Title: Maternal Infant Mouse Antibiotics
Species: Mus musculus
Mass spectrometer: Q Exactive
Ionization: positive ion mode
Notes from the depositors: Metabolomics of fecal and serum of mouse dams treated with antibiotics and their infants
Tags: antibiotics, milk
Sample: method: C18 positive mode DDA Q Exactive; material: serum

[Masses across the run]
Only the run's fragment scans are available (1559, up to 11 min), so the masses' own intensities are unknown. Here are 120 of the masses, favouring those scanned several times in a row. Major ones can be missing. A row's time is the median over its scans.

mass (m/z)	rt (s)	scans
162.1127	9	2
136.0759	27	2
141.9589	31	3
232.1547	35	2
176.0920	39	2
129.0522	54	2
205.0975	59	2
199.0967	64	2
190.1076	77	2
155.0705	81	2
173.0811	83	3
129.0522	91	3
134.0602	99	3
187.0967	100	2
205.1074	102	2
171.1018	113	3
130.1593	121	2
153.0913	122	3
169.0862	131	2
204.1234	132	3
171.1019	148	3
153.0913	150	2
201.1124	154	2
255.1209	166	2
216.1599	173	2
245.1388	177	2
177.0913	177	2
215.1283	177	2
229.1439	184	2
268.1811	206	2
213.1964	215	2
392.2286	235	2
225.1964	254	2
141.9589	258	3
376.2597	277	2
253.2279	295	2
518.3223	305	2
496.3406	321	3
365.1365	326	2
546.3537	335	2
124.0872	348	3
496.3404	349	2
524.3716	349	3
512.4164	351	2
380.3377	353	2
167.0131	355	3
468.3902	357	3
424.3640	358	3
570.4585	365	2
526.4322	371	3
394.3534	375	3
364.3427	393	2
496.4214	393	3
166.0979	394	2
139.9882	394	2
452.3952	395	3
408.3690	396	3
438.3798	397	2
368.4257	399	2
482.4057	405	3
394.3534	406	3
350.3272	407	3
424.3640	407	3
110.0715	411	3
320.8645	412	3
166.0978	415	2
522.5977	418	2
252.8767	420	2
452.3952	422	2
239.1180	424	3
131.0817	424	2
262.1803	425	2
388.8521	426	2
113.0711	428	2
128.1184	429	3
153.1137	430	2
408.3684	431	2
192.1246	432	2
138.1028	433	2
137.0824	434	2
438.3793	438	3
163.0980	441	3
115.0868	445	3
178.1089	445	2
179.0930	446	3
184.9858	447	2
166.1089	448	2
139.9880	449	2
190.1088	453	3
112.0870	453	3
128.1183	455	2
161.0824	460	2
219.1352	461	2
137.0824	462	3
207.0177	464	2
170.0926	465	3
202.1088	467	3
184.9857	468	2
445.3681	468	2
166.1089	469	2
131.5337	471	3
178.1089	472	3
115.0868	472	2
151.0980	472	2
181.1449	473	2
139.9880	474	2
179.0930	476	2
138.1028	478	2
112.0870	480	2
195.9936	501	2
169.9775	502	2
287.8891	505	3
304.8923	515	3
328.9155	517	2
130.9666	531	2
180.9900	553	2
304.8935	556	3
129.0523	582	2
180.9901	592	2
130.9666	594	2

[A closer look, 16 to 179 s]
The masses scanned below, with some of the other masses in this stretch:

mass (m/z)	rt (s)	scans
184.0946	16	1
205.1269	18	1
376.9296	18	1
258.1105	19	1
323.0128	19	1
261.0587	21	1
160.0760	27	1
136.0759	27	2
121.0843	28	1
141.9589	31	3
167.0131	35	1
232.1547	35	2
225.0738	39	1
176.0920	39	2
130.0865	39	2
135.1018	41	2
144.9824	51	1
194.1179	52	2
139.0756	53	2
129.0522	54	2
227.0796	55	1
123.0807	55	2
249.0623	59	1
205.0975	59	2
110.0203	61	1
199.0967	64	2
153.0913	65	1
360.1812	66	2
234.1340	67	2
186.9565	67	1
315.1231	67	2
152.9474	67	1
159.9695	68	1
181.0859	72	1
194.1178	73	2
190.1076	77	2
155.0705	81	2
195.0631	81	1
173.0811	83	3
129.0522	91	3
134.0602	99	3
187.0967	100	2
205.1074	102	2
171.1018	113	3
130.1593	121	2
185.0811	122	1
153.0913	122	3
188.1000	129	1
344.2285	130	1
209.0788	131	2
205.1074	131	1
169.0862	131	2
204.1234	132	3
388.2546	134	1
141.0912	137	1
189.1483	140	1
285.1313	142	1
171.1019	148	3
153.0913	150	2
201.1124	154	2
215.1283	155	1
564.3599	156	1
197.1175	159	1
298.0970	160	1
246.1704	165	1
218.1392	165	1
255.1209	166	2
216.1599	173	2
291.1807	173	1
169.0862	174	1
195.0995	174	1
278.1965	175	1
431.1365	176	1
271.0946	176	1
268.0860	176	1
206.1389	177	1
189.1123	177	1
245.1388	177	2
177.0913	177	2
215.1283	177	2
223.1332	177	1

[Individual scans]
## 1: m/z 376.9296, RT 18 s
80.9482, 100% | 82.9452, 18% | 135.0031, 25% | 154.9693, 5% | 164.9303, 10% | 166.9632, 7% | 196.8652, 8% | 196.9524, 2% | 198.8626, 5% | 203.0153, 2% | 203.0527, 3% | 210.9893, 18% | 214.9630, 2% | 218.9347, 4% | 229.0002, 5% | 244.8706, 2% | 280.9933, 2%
Likely inorganic or metal-containing ion.

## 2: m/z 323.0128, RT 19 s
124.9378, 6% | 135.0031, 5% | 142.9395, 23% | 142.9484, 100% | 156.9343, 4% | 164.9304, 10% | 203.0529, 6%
Likely inorganic or metal-containing ion.

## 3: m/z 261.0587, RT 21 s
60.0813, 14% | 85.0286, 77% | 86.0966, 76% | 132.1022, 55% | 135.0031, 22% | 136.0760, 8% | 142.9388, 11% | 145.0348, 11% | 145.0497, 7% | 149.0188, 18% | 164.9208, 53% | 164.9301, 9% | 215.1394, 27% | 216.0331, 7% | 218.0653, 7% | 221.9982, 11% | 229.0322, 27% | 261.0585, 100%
Precursor loses CH4O to 229.0322. By mass alone: 145.0497 C6H9O4+, 85.0286 C4H5O2+, 60.0813 C3H10N+. Often a marker: 85.0286 (the acylcarnitine marker); isomers are possible. Formula: undetermined. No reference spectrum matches.

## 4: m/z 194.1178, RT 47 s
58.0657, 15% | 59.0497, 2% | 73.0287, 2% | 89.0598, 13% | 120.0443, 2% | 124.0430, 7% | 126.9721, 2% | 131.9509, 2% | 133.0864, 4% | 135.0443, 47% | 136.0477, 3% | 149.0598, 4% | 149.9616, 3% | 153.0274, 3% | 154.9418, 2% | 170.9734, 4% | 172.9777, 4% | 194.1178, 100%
Tentative composition C11H16NO2+.
Possible structures for C11H16NO2 [M]+ (probability): (3-carboxyphenyl)methyl-trimethylazanium, C[N+](C)(C)Cc1cccc(C(=O)O)c1 (36%) | (4-carboxyphenyl)methyl-trimethylazanium, C[N+](C)(C)Cc1ccc(C(=O)O)cc1 (5%) | something else (59%)
Annotated peaks: 58.0657 = C3H8N+ | 59.0497 = C3H7O+ | 73.0287 = C3H5O2+ | 120.0443 = C7H6NO+ | 135.0443 = C8H7O2+ | 149.0598 = C9H9O2+ | 194.1178 = C11H16NO2+ precursor

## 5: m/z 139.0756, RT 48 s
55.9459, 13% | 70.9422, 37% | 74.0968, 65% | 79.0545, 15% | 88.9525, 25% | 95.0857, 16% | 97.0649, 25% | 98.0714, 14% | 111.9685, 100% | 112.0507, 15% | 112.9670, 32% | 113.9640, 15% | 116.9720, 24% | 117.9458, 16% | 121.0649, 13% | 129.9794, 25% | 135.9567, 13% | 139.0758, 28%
Tentative composition C8H11O2+. Much of the strong signal is not assigned to this ion.

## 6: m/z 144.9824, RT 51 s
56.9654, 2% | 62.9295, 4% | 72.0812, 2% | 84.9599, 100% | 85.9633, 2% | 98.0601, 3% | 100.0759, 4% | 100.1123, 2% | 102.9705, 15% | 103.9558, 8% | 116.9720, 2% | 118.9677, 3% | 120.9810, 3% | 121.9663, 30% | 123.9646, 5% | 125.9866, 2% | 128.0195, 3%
Likely inorganic or metal-containing ion.

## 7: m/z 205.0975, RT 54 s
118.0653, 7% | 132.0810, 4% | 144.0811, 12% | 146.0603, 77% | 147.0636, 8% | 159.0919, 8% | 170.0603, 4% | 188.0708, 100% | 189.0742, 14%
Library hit: Tryptophan; C11H12N2O2; [M+H]+; NC(Cc1c[nH]c2ccccc12)C(=O)O. Alternative with the same formula: O=C(O)CNCc1c[nH]c2ccccc12.
Annotated peaks: 118.0653 = C8H8N+ | 132.0810 = C9H10N+ | 144.0811 = C10H10N+ | 146.0603 = C9H8NO+ | 159.0919 = C10H11N2+ | 170.0603 = C11H8NO+ | 188.0708 = C11H10NO2+

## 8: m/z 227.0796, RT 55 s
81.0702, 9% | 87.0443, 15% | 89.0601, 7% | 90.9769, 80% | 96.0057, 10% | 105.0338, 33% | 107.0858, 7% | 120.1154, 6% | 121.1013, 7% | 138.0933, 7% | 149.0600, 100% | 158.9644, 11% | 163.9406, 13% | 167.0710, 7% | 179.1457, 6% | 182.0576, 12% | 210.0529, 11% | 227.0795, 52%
Elutes with scan 7, and the two masses fit one molecule, C11H12N2O2, as [M+H]+ there and [M+Na]+ here. [M+Na]+ of C11H12N2O2; best candidate, uncertain: Tryptophan, NC(Cc1c[nH]c2ccccc12)C(=O)O. Class: Indoles and derivatives. A better scan would help confirm this.
Possible structures for C11H12N2O2 [M+Na]+ (probability): Tryptophan, NC(Cc1c[nH]c2ccccc12)C(=O)O (52%) | Isotryptophan, NC(Cc1cc2ccccc2[nH]1)C(=O)O (3%) | something else (45%)
Annotated peaks: 81.0702 = C6H9+ | 87.0443 = C4H7O2+ | 96.0057 = C2H3NNaO2+ | 105.0338 = C7H5O+ | 107.0858 = C8H11+ | 149.0600 = C9H9O2+ | 182.0576 = C10H9NNaO+ | 210.0529 = C11H9NNaO2+ | 227.0795 = C11H12N2NaO2+ precursor

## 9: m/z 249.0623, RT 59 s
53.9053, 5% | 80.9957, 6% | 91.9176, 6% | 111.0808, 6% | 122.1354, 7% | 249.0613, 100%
Elutes with scan 7, and together they fit one molecule, C11H12N2O2, as [M+H]+ there and [M+2Na-H]+ here. Going by this scan only: Tentative composition C10H9N4O4+.

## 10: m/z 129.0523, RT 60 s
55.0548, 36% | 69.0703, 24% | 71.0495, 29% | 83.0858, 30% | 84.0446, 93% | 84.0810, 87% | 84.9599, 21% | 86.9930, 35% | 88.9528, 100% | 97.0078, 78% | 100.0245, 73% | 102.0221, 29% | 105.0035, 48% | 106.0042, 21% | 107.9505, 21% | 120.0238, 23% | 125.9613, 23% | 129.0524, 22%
By mass alone: 84.0446 C4H6NO+. Often a marker: 84.0446 (glutamate or glutamine fragment); isomers are possible. Formula: undetermined. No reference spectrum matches.

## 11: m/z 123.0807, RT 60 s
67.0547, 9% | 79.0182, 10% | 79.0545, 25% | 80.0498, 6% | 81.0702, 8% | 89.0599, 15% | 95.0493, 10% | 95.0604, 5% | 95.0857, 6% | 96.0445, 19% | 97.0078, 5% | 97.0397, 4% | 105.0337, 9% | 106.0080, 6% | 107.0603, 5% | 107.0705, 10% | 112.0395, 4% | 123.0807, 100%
The ion is C8H11O+. May be an in-source fragment.

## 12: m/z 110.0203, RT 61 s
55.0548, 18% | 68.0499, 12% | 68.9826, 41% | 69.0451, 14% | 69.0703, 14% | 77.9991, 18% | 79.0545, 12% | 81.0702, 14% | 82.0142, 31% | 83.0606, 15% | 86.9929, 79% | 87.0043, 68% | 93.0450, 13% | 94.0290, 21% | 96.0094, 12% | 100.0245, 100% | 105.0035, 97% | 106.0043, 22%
Likely inorganic or metal-containing ion.

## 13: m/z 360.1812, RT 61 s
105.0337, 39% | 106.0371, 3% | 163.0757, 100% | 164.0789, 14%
[M+NH4]+ of C20H22O5; best candidate, uncertain: Di(propylene glycol) dibenzoate, CC(COCC(C)OC(=O)c1ccccc1)OC(=O)c1ccccc1. Class: Benzene and substituted derivatives.
Possible structures for C20H22O5 [M+NH4]+ (probability): Di(propylene glycol) dibenzoate, CC(COCC(C)OC(=O)c1ccccc1)OC(=O)c1ccccc1 (63%) | 2-(2-benzoyloxypropoxy)propyl benzoate, CC(COC(=O)c1ccccc1)OCC(C)OC(=O)c1ccccc1 (14%) | 2-(1-benzoyloxypropan-2-yloxy)propyl benzoate, CC(COC(=O)c1ccccc1)OC(C)COC(=O)c1ccccc1 (6%) | 3-(3-benzoyloxypropoxy)propyl benzoate, O=C(OCCCOCCCOC(=O)c1ccccc1)c1ccccc1 (4%) | something else (13%)
Annotated peaks: 105.0337 = C7H5O+ | 163.0757 = C10H11O2+

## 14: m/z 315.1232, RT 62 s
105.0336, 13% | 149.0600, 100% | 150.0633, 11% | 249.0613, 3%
[M+H]+ of C18H18O5, probably Diethylene glycol dibenzoate, O=C(OCCOCCOC(=O)c1ccccc1)c1ccccc1.
Possible structures for C18H18O5 [M+H]+ (probability): Diethylene glycol dibenzoate, O=C(OCCOCCOC(=O)c1ccccc1)c1ccccc1 (84%) | something else (16%)
Annotated peaks: 105.0336 = C7H5O+ benzoyl | 149.0600 = C9H9O2+ (*CCOC(=O)c1ccccc1)

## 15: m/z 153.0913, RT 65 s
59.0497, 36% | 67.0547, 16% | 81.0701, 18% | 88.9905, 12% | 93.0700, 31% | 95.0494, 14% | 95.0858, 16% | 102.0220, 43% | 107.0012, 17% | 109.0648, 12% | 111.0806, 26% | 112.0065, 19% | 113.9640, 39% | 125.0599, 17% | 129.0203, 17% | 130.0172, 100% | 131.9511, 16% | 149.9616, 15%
C9H13O2+; most likely C9H12O2 as [M+H]+. No structure assigned. Much of the strong signal is not assigned to this ion.

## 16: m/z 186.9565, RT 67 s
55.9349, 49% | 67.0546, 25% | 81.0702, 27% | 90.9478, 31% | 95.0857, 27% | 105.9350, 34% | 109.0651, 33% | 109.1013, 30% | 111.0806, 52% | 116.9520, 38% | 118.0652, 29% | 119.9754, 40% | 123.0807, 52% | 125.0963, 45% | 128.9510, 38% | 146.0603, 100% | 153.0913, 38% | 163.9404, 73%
Likely inorganic or metal-containing ion.

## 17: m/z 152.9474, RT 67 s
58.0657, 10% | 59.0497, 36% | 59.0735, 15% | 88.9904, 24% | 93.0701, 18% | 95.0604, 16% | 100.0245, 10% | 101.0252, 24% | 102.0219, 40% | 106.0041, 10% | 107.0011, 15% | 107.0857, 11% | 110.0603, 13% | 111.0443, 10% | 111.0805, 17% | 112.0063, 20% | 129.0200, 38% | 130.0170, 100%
Formula: undetermined. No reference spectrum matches.

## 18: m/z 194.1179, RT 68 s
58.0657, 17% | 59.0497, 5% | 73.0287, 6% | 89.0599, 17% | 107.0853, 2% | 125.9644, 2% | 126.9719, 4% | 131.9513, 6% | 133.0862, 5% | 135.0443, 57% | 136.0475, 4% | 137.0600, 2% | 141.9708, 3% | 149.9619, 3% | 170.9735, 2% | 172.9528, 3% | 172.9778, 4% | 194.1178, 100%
Tentative composition C11H16NO2+.
Possible structures for C11H16NO2 [M]+ (probability): (3-carboxyphenyl)methyl-trimethylazanium, C[N+](C)(C)Cc1cccc(C(=O)O)c1 (37%) | (4-carboxyphenyl)methyl-trimethylazanium, C[N+](C)(C)Cc1ccc(C(=O)O)cc1 (5%) | something else (58%)
Annotated peaks: 58.0657 = C3H8N+ | 59.0497 = C3H7O+ | 73.0287 = C3H5O2+ | 107.0853 = C8H11+ | 135.0443 = C8H7O2+ | 137.0600 = C8H9O2+ | 194.1178 = C11H16NO2+ precursor

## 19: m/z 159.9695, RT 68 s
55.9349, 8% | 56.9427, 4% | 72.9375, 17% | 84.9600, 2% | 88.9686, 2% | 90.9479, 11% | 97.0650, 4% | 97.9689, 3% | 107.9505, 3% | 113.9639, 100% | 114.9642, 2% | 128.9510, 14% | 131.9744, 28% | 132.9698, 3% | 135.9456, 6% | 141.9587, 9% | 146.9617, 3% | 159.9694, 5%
Likely inorganic or metal-containing ion.

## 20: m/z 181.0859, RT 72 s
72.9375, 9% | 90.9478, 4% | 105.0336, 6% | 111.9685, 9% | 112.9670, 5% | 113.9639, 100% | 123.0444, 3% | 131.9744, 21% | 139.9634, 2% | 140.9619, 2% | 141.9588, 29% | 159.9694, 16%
Tentative composition C10H13O3+. Much of the strong signal is not assigned to this ion.

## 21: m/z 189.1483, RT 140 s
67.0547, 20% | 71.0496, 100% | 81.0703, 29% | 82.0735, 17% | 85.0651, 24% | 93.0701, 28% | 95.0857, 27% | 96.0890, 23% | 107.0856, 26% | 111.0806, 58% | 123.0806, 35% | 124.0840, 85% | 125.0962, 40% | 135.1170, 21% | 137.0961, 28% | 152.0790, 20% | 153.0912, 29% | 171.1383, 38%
C10H21O3+; most likely C10H20O3 as [M+H]+. No structure assigned.
Annotated peaks: 67.0547 = C5H7+ | 71.0496 = C4H7O+ | 81.0703 = C6H9+ | 85.0651 = C5H9O+ | 93.0701 = C7H9+ | 95.0857 = C7H11+ | 107.0856 = C8H11+ | 111.0806 = C7H11O+ | 123.0806 = C8H11O+ | 125.0962 = C8H13O+ | 135.1170 = C10H15+ | 137.0961 = C9H13O+ | 171.1383 = C10H19O2+

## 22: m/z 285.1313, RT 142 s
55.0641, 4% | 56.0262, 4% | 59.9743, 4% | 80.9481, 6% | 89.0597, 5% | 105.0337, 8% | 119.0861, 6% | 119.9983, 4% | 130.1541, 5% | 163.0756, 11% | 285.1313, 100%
C12H22NaO6+; most likely C12H22O6 as [M+Na]+. No structure assigned. This ion alone may not settle the call.
Annotated peaks: 89.0597 = C4H9O2+ | 105.0337 = C7H5O+ | 119.0861 = C9H11+ | 163.0756 = C10H11O2+ | 285.1313 = C12H22NaO6+ precursor

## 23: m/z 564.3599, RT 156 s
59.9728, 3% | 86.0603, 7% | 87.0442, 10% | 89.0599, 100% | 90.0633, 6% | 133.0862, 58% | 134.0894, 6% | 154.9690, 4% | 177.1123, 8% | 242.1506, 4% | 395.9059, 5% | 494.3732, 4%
The ion is C24H54NO13+. Class: Organooxygen compounds.
Annotated peaks: 87.0442 = C4H7O2+ | 89.0599 = C4H9O2+ | 133.0862 = C6H13O3+ | 177.1123 = C8H17O4+

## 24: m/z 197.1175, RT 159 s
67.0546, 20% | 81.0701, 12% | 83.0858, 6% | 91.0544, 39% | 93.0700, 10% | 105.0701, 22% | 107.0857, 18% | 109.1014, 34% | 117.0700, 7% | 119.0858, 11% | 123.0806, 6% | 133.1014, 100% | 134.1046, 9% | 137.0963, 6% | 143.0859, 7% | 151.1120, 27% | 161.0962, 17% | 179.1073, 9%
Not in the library, but it fragments like Lychnopholic acid (C=C1CCC=C(C(=O)O)CC(O)C2C1CC2(C)C) offset by -54.0470 = -C4H6. Likely C11H16O3, observed as [M+H]+. Treat the relationship as a lead only.
Annotated peaks: 67.0546 = C5H7+ | 91.0544 = C7H7+ | 93.0700 = C7H9+ | 105.0701 = C8H9+ | 107.0857 = C8H11+ | 109.1014 = C8H13+ | 117.0700 = C9H9+ | 119.0858 = C9H11+ | 133.1014 = C10H13+ | 143.0859 = C11H11+ | 151.1120 = C10H15O+ | 161.0962 = C11H13O+ | 179.1073 = C11H15O2+

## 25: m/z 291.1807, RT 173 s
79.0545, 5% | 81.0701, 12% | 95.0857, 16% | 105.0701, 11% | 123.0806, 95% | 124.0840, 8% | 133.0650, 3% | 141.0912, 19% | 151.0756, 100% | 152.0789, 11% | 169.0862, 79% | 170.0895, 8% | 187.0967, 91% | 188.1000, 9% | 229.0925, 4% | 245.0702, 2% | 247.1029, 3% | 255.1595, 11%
C14H27O6+; most likely C14H26O6 as [M+H]+. No structure assigned.
Annotated peaks: 79.0545 = C6H7+ | 81.0701 = C6H9+ | 95.0857 = C7H11+ | 105.0701 = C8H9+ | 123.0806 = C8H11O+ | 141.0912 = C8H13O2+ | 151.0756 = C9H11O2+ | 187.0967 = C9H15O4+ | 255.1595 = C14H23O4+

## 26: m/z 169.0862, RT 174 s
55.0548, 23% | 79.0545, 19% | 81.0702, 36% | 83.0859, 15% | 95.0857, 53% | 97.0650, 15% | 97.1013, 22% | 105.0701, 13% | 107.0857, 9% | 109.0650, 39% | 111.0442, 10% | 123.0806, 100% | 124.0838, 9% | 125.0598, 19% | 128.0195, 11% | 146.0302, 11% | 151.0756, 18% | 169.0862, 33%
The ion is C9H13O3+.
Annotated peaks: 55.0548 = C4H7+ | 79.0545 = C6H7+ | 81.0702 = C6H9+ | 83.0859 = C6H11+ | 95.0857 = C7H11+ | 97.0650 = C6H9O+ | 97.1013 = C7H13+ | 105.0701 = C8H9+ | 107.0857 = C8H11+ | 109.0650 = C7H9O+ | 111.0442 = C6H7O2+ | 123.0806 = C8H11O+ | 125.0598 = C7H9O2+ | 151.0756 = C9H11O2+ | 169.0862 = C9H13O3+ precursor

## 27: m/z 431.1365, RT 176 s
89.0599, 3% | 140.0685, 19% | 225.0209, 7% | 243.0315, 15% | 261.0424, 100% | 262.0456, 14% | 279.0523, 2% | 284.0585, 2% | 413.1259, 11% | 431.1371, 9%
Tentative composition C18H24N4NaO5S+. This ion alone may not settle the call.
Annotated peaks: 140.0685 = C5H11NNaO2+ | 225.0209 = C9H6N4NaS+ | 243.0315 = C9H8N4NaOS+ | 261.0424 = C9H10N4NaO2S+ | 413.1259 = C18H22N4NaO4S+ | 431.1371 = C18H24N4NaO5S+ precursor

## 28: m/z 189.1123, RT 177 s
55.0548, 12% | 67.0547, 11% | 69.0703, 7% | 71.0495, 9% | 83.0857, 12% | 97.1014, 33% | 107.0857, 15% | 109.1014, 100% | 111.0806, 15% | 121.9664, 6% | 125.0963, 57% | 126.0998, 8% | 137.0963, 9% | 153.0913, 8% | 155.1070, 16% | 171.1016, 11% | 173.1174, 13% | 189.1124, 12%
The ion is C9H17O4+.
Annotated peaks: 55.0548 = C4H7+ | 67.0547 = C5H7+ | 69.0703 = C5H9+ | 71.0495 = C4H7O+ | 83.0857 = C6H11+ | 97.1014 = C7H13+ | 107.0857 = C8H11+ | 109.1014 = C8H13+ | 111.0806 = C7H11O+ | 125.0963 = C8H13O+ | 153.0913 = C9H13O2+ | 171.1016 = C9H15O3+ | 189.1124 = C9H17O4+ precursor

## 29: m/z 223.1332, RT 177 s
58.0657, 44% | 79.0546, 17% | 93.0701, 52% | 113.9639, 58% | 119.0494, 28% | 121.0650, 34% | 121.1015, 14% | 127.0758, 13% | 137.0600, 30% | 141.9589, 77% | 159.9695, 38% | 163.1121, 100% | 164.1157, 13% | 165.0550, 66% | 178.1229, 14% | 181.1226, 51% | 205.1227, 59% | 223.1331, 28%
C13H19O3+; most likely C13H18O3 as [M+H]+. No structure assigned.
Annotated peaks: 79.0546 = C6H7+ | 93.0701 = C7H9+ | 119.0494 = C8H7O+ | 121.0650 = C8H9O+ | 121.1015 = C9H13+ | 127.0758 = C7H11O2+ | 137.0600 = C8H9O2+ | 163.1121 = C11H15O+ | 165.0550 = C9H9O3+ | 181.1226 = C11H17O2+ | 205.1227 = C13H17O2+ | 223.1331 = C13H19O3+ precursor

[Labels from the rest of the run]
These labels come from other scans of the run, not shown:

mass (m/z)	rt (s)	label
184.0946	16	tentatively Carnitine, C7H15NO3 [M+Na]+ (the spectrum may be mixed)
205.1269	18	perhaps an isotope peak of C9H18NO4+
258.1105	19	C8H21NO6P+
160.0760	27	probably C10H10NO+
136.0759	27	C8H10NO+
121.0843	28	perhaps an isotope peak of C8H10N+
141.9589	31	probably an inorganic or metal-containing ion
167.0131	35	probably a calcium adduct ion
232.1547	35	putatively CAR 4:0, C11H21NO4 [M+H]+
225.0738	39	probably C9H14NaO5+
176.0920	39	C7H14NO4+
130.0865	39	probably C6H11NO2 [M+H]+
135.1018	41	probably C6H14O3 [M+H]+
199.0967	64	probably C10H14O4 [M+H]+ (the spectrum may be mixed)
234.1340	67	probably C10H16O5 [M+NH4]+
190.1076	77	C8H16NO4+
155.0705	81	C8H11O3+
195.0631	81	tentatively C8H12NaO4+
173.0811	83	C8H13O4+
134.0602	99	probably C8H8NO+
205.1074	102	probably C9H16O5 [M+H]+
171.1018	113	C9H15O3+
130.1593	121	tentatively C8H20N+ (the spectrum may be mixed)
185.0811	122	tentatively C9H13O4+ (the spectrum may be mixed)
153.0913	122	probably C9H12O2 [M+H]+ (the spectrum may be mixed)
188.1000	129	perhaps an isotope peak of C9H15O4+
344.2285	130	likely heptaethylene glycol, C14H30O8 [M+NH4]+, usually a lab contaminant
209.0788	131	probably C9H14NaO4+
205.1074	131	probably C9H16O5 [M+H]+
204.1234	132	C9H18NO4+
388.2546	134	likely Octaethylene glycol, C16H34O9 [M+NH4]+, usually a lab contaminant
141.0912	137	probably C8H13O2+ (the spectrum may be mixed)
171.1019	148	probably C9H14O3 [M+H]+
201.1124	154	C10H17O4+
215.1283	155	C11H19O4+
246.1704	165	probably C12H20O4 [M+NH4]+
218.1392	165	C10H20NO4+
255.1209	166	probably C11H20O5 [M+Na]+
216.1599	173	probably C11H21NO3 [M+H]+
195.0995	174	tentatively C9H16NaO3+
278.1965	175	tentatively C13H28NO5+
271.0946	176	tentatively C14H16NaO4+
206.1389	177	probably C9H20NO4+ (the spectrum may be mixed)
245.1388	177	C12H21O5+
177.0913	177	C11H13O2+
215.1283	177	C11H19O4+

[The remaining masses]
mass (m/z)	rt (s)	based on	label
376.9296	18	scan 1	probably an inorganic or metal-containing ion
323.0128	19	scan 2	probably an inorganic or metal-containing ion
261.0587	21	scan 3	not assigned
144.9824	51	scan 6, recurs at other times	probably an inorganic or metal-containing ion (perhaps background, or a peak's tail)
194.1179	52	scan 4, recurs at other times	tentatively C11H16NO2+ (perhaps background, or a peak's tail)
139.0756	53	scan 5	tentatively C8H11O2+ (the spectrum may be mixed)
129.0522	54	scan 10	not assigned
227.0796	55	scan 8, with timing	probably [M+Na]+ of the molecule that gives 205.0975 (putatively Tryptophan or an isomer)
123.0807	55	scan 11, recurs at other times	probably C8H11O+ (perhaps background, or a peak's tail)
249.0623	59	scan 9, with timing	tentatively C10H9N4O4+, though it may just be [M+2Na-H]+ of the molecule that gives 205.0975 (putatively Tryptophan or an isomer)
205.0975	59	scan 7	putatively Tryptophan or an isomer, C11H12N2O2 [M+H]+
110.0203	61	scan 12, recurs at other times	probably an inorganic or metal-containing ion (perhaps background, or a peak's tail)
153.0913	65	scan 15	probably C9H12O2 [M+H]+ (the spectrum may be mixed)
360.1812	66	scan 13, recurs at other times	tentatively Di(propylene glycol) dibenzoate, C20H22O5 [M+NH4]+, usually a lab contaminant (perhaps background, or a peak's tail)
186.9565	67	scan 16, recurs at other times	probably an inorganic or metal-containing ion (perhaps background, or a peak's tail)
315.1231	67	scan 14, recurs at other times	likely Diethylene glycol dibenzoate, C18H18O5 [M+H]+, usually a lab contaminant (perhaps background, or a peak's tail)
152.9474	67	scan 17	not assigned
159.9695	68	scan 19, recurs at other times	probably an inorganic or metal-containing ion (perhaps background, or a peak's tail)
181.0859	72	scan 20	tentatively C10H13O3+ (the spectrum may be mixed)
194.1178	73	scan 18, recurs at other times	tentatively C11H16NO2+ (perhaps background, or a peak's tail)
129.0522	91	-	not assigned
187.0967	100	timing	probably [M+H-H2O]+ of the molecule that gives 205.1074 (C9H16O5)
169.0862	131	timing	probably [M+H-2H2O]+ of the molecule that gives 205.1074 (C9H16O5)
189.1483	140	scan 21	probably C10H20O3 [M+H]+
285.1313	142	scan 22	probably C12H22O6 [M+Na]+
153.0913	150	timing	probably [M+H-H2O]+ of the molecule that gives 171.1019 (C9H14O3)
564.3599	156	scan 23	C24H54NO13+
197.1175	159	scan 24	probably C11H16O3 [M+H]+
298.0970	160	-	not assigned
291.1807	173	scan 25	probably C14H26O6 [M+H]+
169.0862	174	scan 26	C9H13O3+
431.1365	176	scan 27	tentatively C18H24N4NaO5S+
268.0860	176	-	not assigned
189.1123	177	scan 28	C9H17O4+
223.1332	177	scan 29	probably C13H18O3 [M+H]+

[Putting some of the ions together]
- At 59 s, 2 masses probably come from one molecule, putatively Tryptophan or an isomer (C11H12N2O2): 205.0975 [M+H]+ and 227.0796 [M+Na]+.
- At 102 s, 2 masses probably come from one molecule, C9H16O5: 205.1074 [M+H]+ and 187.0967 [M+H-H2O]+.
- At 131 s, 2 masses probably come from one molecule, C9H16O5: 205.1074 [M+H]+ and 169.0862 [M+H-2H2O]+.
- At 148 s, 2 masses probably come from one molecule, C9H14O3: 171.1019 [M+H]+ and 153.0913 [M+H-H2O]+.